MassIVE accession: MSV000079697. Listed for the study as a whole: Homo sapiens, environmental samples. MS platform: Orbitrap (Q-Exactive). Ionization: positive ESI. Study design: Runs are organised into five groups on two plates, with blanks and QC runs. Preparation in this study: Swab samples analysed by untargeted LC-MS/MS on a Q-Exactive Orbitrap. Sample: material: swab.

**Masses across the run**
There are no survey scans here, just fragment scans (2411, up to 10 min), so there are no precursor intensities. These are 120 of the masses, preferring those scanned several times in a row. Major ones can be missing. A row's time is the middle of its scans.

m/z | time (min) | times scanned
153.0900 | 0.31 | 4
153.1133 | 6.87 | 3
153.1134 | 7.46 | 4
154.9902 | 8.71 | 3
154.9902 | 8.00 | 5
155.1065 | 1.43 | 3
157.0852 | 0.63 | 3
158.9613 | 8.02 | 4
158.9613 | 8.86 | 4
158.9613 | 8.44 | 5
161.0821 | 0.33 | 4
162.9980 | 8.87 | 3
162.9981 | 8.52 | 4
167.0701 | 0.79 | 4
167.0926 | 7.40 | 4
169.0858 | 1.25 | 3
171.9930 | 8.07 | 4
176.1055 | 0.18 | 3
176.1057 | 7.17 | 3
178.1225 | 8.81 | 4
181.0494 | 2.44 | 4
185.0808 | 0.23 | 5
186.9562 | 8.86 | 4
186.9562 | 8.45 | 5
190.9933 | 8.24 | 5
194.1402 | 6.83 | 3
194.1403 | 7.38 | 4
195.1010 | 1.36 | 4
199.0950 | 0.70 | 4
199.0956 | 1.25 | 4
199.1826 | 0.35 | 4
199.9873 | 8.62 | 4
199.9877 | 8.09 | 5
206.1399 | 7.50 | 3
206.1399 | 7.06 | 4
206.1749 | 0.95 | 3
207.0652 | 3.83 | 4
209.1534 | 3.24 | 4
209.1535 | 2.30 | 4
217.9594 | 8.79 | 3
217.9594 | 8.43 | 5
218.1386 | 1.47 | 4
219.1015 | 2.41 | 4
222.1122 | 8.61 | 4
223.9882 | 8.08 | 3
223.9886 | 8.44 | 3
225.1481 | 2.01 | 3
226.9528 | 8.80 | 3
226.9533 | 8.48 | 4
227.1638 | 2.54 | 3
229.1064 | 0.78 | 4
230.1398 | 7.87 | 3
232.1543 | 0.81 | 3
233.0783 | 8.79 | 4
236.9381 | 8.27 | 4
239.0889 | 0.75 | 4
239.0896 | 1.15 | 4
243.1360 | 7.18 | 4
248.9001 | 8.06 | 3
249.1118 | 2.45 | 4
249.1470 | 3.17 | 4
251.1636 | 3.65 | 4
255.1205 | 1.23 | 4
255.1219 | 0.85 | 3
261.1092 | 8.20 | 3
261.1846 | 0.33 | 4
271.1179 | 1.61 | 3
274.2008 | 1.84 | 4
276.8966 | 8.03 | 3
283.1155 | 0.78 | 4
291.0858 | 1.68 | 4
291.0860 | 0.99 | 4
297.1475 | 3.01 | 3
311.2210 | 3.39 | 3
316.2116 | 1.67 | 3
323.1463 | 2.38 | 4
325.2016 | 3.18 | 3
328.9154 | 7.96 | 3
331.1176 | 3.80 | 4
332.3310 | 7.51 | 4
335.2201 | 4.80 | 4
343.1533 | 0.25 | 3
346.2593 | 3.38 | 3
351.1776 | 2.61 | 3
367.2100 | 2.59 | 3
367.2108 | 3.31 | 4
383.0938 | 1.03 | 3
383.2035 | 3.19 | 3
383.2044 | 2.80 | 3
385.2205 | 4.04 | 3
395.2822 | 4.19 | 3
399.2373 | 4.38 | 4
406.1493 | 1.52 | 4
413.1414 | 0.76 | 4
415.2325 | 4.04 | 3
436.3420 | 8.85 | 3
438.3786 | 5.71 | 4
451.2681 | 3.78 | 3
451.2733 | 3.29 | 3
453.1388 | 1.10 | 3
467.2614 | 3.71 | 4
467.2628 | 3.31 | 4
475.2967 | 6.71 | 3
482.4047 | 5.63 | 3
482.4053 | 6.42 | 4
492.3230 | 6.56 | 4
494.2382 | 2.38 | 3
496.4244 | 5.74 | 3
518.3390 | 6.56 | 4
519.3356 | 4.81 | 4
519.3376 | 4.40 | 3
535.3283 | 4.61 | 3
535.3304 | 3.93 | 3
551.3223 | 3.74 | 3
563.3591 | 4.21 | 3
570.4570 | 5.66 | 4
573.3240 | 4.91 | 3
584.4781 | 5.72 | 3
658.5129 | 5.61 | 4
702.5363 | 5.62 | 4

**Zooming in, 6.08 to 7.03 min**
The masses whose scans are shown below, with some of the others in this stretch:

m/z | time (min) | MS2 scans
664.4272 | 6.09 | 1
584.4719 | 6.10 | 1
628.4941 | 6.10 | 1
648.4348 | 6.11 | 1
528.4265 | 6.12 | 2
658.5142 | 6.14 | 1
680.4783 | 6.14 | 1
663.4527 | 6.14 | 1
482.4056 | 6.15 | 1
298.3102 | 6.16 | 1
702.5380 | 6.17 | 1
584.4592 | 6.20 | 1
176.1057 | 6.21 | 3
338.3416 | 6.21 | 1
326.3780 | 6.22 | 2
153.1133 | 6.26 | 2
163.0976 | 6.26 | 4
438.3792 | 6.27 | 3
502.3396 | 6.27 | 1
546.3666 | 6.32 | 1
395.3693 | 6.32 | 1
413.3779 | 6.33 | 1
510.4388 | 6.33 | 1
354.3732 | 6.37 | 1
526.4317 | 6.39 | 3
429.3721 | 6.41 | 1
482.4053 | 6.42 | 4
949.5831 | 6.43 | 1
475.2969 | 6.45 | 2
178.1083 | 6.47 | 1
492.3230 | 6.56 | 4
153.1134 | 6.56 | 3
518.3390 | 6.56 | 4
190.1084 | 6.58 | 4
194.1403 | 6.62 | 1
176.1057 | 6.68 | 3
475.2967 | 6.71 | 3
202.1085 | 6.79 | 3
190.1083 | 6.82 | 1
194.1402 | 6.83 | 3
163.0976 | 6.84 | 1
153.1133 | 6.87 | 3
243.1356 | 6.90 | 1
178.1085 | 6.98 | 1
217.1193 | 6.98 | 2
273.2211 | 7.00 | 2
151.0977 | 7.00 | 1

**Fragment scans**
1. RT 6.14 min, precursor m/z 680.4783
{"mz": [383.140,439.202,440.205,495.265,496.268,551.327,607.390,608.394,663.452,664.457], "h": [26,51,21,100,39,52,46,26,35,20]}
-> Likely Tris(2,4-di-tert-butylphenyl)phosphate, CC(C)(C)c1ccc(OP(=O)(Oc2ccc(C(C)(C)C)cc2C(C)(C)C)Oc2ccc(C(C)(C)C)cc2C(C)(C)C)c(C(C)(C)C)c1 (C42H63O4P, [M+NH4]+). Confidence 0.83.
Chance of each structure for C42H63O4P [M+NH4]+:
  0.83 Tris(2,4-di-tert-butylphenyl)phosphate, CC(C)(C)c1ccc(OP(=O)(Oc2ccc(C(C)(C)C)cc2C(C)(C)C)Oc2ccc(C(C)(C)C)cc2C(C)(C)C)c(C(C)(C)C)c1
  0.17 none of these
Peaks:
  383.140 C22H24O4P+
  439.202 C26H32O4P+
  495.265 C30H40O4P+ loss of C12H27N
  551.327 C34H48O4P+ loss of C8H19N
  607.390 C38H56O4P+ loss of C4H11N
  663.452 C42H64O4P+ loss of NH3

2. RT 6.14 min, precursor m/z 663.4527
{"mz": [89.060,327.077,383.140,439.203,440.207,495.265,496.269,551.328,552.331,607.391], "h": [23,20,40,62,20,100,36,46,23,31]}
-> Elutes with scan 1, and together they fit one molecule, C42H63O4P, as [M+NH4]+ there and [M+H]+ here. Tentative: Tris(2,4-di-tert-butylphenyl)phosphate (C42H63O4P, [M+H]+), C(C)(C)(C)c1cc(C(C)(C)C)ccc1OP(=O)(Oc1ccc(C(C)(C)C)cc1C(C)(C)C)Oc1ccc(C(C)(C)C)cc1C(C)(C)C, or a close isomer.
Peaks:
  327.077 C18H16O4P+
  383.140 C22H24O4P+
  439.203 C26H32O4P+
  495.265 C30H40O4P+ loss of C12H24
  551.328 C34H48O4P+ loss of C8H16
  607.391 C38H56O4P+ loss of C4H8

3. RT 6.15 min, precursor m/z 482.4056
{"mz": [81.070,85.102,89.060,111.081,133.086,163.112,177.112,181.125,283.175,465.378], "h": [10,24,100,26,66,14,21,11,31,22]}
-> Ion C25H56NO7+, likely [M+NH4]+ of C25H52O7; structure open. Confidence 0.95. Likely class: Organooxygen compounds.
Peaks:
  81.070 C6H9+
  85.102 C6H13+
  111.081 C7H11O+
  163.112 C11H15O+
  283.175 C12H27O7+ loss of C13H29N
  465.378 C25H53O7+ loss of NH3

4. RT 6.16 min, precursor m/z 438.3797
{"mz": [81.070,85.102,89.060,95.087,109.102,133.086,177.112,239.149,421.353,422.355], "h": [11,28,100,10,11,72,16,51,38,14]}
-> Ion C23H52NO6+, likely [M+NH4]+ of C23H48O6; structure open. Confidence 0.97. Likely class: Organooxygen compounds.
Peaks:
  81.070 C6H9+
  85.102 C6H13+
  109.102 C8H13+
  239.149 C10H23O6+ loss of C13H29N
  421.353 C23H49O6+ loss of NH3

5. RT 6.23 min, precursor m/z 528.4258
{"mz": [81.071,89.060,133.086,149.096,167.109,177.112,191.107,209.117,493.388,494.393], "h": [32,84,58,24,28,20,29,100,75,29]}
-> Ion C30H58NO6+, likely [M+NH4]+ of C30H54O6; structure open. Confidence 0.90.
Peaks:
  191.107 C12H15O2+
  209.117 C12H17O3+
  493.388 C30H53O5+ loss of H2O + NH3

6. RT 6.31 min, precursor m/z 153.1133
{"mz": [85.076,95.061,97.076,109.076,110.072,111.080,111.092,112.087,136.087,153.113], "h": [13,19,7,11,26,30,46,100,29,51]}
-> The ion is C7H13N4+. Confidence 1.00.
Peaks:
  85.076 C4H9N2+ loss of C3H4N2
  95.061 C5H7N2+ loss of C2H6N2
  97.076 C5H9N2+ loss of C2H4N2
  109.076 C6H9N2+ loss of CH4N2
  110.072 C5H8N3+ loss of C2H5N
  111.092 C6H11N2+ loss of CH2N2
  112.087 C5H10N3+ loss of C2H3N
  136.087 C7H10N3+ loss of NH3
  153.113 precursor

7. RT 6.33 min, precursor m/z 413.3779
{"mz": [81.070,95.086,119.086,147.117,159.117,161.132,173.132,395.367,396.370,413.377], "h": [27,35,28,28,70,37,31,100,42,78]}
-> The ion is C29H49O+. Confidence 1.00. Likely class: Steroids and steroid derivatives.
Peaks:
  81.070 C6H9+
  95.086 C7H11+
  119.086 C9H11+
  147.117 C11H15+
  159.117 C12H15+
  161.132 C12H17+
  173.132 C13H17+
  395.367 C29H47+ loss of H2O
  413.377 precursor

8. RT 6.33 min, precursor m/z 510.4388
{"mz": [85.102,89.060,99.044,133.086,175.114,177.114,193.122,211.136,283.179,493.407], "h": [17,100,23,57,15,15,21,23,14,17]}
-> Ion C27H60NO7+, likely [M+NH4]+ of C27H56O7; structure open. Confidence 0.94.
Chance of each structure for C27H56O7 [M+NH4]+:
  0.52 CCCCCCCCCCCCCCCOCCOCCOCCOCCOCCOCCO
  0.48 none of these
Peaks:
  85.102 C6H13+
  99.044 C5H7O2+
  193.122 C12H17O2+

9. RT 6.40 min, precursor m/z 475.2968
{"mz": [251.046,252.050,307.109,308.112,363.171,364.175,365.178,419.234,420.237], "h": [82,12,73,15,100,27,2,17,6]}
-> Ion C28H44O4P+, likely [M+H]+ of C28H43O4P; structure open. Confidence 0.90.
Peaks:
  251.046 C12H12O4P+
  307.109 C16H20O4P+ loss of C12H24
  363.171 C20H28O4P+ loss of C8H16
  419.234 C24H36O4P+ loss of C4H8

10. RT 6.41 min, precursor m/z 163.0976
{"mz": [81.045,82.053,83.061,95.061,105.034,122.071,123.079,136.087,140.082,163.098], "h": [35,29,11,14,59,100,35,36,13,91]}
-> The ion is C8H11N4+. Confidence 1.00.
Peaks:
  81.045 C4H5N2+ loss of C4H6N2
  83.061 C4H7N2+ loss of C4H4N2
  95.061 C5H7N2+ loss of C3H4N2
  122.071 C6H8N3+ loss of C2H3N
  136.087 C7H10N3+ loss of HCN
  163.098 precursor

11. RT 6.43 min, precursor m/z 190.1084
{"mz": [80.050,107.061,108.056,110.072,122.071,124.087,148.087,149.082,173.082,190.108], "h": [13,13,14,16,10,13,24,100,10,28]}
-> The ion is C9H12N5+. Confidence 0.97.
Peaks:
  80.050 C5H6N+ loss of C4H6N4
  107.061 C6H7N2+ loss of C3H5N3
  108.056 C5H6N3+ loss of C4H6N2
  110.072 C5H8N3+ loss of C4H4N2
  122.071 C6H8N3+ loss of C3H4N2
  124.087 C6H10N3+ loss of C3H2N2
  148.087 C8H10N3+ loss of CH2N2
  149.082 C7H9N4+ loss of C2H3N
  173.082 C9H9N4+ loss of NH3
  190.108 precursor

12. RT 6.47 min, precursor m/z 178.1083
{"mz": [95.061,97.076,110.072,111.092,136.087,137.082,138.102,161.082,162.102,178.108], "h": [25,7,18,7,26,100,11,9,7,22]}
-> The ion is C8H12N5+. Confidence 1.00.
Peaks:
  95.061 C5H7N2+ loss of C3H5N3
  97.076 C5H9N2+ loss of C3H3N3
  110.072 C5H8N3+ loss of C3H4N2
  111.092 C6H11N2+ loss of C2HN3
  136.087 C7H10N3+ loss of CH2N2
  137.082 C6H9N4+ loss of C2H3N
  138.102 C7H12N3+ loss of CN2
  161.082 C8H9N4+ loss of NH3
  178.108 precursor

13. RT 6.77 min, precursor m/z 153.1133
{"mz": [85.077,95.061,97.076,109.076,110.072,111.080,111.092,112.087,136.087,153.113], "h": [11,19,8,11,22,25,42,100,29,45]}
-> The ion is C7H13N4+. Confidence 1.00.
Peaks:
  85.077 C4H9N2+ loss of C3H4N2
  95.061 C5H7N2+ loss of C2H6N2
  97.076 C5H9N2+ loss of C2H4N2
  109.076 C6H9N2+ loss of CH4N2
  110.072 C5H8N3+ loss of C2H5N
  111.092 C6H11N2+ loss of CH2N2
  112.087 C5H10N3+ loss of C2H3N
  136.087 C7H10N3+ loss of NH3
  153.113 precursor

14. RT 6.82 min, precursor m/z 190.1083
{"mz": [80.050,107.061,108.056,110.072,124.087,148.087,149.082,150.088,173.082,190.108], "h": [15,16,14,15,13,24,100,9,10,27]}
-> The ion is C9H12N5+. Confidence 0.97.
Peaks:
  80.050 C5H6N+ loss of C4H6N4
  107.061 C6H7N2+ loss of C3H5N3
  108.056 C5H6N3+ loss of C4H6N2
  110.072 C5H8N3+ loss of C4H4N2
  124.087 C6H10N3+ loss of C3H2N2
  148.087 C8H10N3+ loss of CH2N2
  149.082 C7H9N4+ loss of C2H3N
  173.082 C9H9N4+ loss of NH3
  190.108 precursor

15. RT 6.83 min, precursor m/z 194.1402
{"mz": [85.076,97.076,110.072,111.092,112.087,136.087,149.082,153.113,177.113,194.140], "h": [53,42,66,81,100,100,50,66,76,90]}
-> The ion is C9H16N5+. Confidence 0.99.
Peaks:
  85.076 C4H9N2+ loss of C5H7N3
  97.076 C5H9N2+ loss of C4H7N3
  110.072 C5H8N3+ loss of C4H8N2
  111.092 C6H11N2+ loss of C3H5N3
  112.087 C5H10N3+ loss of C4H6N2
  136.087 C7H10N3+ loss of C2H6N2
  149.082 C7H9N4+ loss of C2H7N
  153.113 C7H13N4+ loss of C2H3N
  194.140 precursor

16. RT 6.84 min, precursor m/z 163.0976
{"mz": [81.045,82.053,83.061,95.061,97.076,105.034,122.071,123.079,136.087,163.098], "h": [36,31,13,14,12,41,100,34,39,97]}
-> The ion is C8H11N4+. Confidence 1.00.
Peaks:
  81.045 C4H5N2+ loss of C4H6N2
  83.061 C4H7N2+ loss of C4H4N2
  95.061 C5H7N2+ loss of C3H4N2
  97.076 C5H9N2+ loss of C3H2N2
  122.071 C6H8N3+ loss of C2H3N
  136.087 C7H10N3+ loss of HCN
  163.098 precursor

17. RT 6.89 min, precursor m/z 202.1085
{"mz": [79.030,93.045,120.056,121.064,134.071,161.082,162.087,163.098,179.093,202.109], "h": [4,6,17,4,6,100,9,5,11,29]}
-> The ion is C10H12N5+. Confidence 0.99.
Peaks:
  79.030 C4H3N2+ loss of C6H9N3
  93.045 C5H5N2+ loss of C5H7N3
  120.056 C6H6N3+ loss of C4H6N2
  134.071 C7H8N3+ loss of C3H4N2
  161.082 C8H9N4+ loss of C2H3N
  163.098 C8H11N4+ loss of C2HN
  202.109 precursor

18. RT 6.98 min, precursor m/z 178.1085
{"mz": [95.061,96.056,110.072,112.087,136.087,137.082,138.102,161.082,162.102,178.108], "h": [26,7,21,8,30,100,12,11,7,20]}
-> The ion is C8H12N5+. Confidence 1.00.
Peaks:
  95.061 C5H7N2+ loss of C3H5N3
  96.056 C4H6N3+ loss of C4H6N2
  110.072 C5H8N3+ loss of C3H4N2
  112.087 C5H10N3+ loss of C3H2N2
  136.087 C7H10N3+ loss of CH2N2
  137.082 C6H9N4+ loss of C2H3N
  138.102 C7H12N3+ loss of CN2
  161.082 C8H9N4+ loss of NH3
  178.108 precursor

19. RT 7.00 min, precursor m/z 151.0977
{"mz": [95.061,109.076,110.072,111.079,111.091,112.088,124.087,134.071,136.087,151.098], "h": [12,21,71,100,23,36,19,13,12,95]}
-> The ion is C7H11N4+. Confidence 0.99.
Peaks:
  95.061 C5H7N2+ loss of C2H4N2
  109.076 C6H9N2+ loss of CH2N2
  110.072 C5H8N3+ loss of C2H3N
  111.091 C6H11N2+ loss of CN2
  112.088 C5H10N3+ loss of C2HN
  124.087 C6H10N3+ loss of HCN
  134.071 C7H8N3+ loss of NH3
  151.098 precursor

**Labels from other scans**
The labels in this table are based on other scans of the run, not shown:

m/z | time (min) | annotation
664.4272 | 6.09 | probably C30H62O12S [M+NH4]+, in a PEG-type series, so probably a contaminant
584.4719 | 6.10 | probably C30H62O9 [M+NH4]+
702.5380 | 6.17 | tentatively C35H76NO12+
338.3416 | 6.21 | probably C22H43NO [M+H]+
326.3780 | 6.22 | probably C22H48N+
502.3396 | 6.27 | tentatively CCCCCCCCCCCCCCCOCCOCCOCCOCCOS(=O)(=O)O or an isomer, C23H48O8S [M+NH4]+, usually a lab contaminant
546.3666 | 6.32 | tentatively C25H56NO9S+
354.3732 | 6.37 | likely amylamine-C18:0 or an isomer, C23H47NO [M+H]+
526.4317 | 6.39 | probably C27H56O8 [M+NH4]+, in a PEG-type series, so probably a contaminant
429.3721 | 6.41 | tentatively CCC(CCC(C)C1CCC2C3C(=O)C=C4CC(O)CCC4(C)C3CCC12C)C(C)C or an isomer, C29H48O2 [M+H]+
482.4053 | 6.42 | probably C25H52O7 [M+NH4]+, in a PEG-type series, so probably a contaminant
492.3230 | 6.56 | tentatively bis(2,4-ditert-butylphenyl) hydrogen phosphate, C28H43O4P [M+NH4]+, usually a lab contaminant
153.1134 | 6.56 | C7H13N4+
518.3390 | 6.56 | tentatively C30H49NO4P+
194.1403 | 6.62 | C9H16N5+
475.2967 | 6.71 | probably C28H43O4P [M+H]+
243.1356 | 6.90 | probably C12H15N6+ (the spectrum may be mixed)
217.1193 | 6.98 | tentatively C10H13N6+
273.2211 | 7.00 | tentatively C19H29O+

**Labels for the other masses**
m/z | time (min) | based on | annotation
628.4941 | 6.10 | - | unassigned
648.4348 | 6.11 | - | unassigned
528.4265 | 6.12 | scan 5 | probably C30H54O6 [M+NH4]+
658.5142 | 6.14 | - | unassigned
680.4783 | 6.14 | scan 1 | likely Tris(2,4-di-tert-butylphenyl)phosphate, C42H63O4P [M+NH4]+, usually a lab contaminant
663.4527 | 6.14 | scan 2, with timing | probably [M+H]+ of the molecule that gives 680.4783 (likely Tris(2,4-di-tert-butylphenyl)phosphate), usually a lab contaminant
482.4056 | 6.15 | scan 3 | probably C25H52O7 [M+NH4]+, in a PEG-type series, so probably a contaminant
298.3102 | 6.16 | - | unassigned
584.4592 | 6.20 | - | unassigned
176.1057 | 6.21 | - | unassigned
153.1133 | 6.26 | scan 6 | C7H13N4+
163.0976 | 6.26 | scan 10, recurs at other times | C8H11N4+ (perhaps background, or a peak's tail)
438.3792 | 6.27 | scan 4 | probably C23H48O6 [M+NH4]+, in a PEG-type series, so probably a contaminant
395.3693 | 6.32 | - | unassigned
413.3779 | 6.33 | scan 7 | C29H49O+
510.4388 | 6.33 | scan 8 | probably C27H56O7 [M+NH4]+
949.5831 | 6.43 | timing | probably [2M+H]+ of the molecule that gives 475.2969 (C28H43O4P)
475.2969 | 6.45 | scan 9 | probably C28H43O4P [M+H]+
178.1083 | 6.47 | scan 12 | C8H12N5+
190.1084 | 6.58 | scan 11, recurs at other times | C9H12N5+ (perhaps background, or a peak's tail)
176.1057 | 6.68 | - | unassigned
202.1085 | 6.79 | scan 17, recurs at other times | C10H12N5+ (perhaps background, or a peak's tail)
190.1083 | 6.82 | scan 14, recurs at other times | C9H12N5+ (perhaps background, or a peak's tail)
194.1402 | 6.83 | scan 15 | C9H16N5+
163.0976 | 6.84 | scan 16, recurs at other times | C8H11N4+ (perhaps background, or a peak's tail)
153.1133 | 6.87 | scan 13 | C7H13N4+
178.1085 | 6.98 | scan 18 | C8H12N5+
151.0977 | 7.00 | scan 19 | C7H11N4+

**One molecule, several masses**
- At 6.14 min, 2 masses probably come from one molecule, likely Tris(2,4-di-tert-butylphenyl)phosphate (C42H63O4P), usually a lab contaminant: 680.4783 [M+NH4]+ and 663.4527 [M+H]+.
- At 6.45 min, 2 masses probably come from one molecule, C28H43O4P: 475.2969 [M+H]+ and 949.5831 [2M+H]+.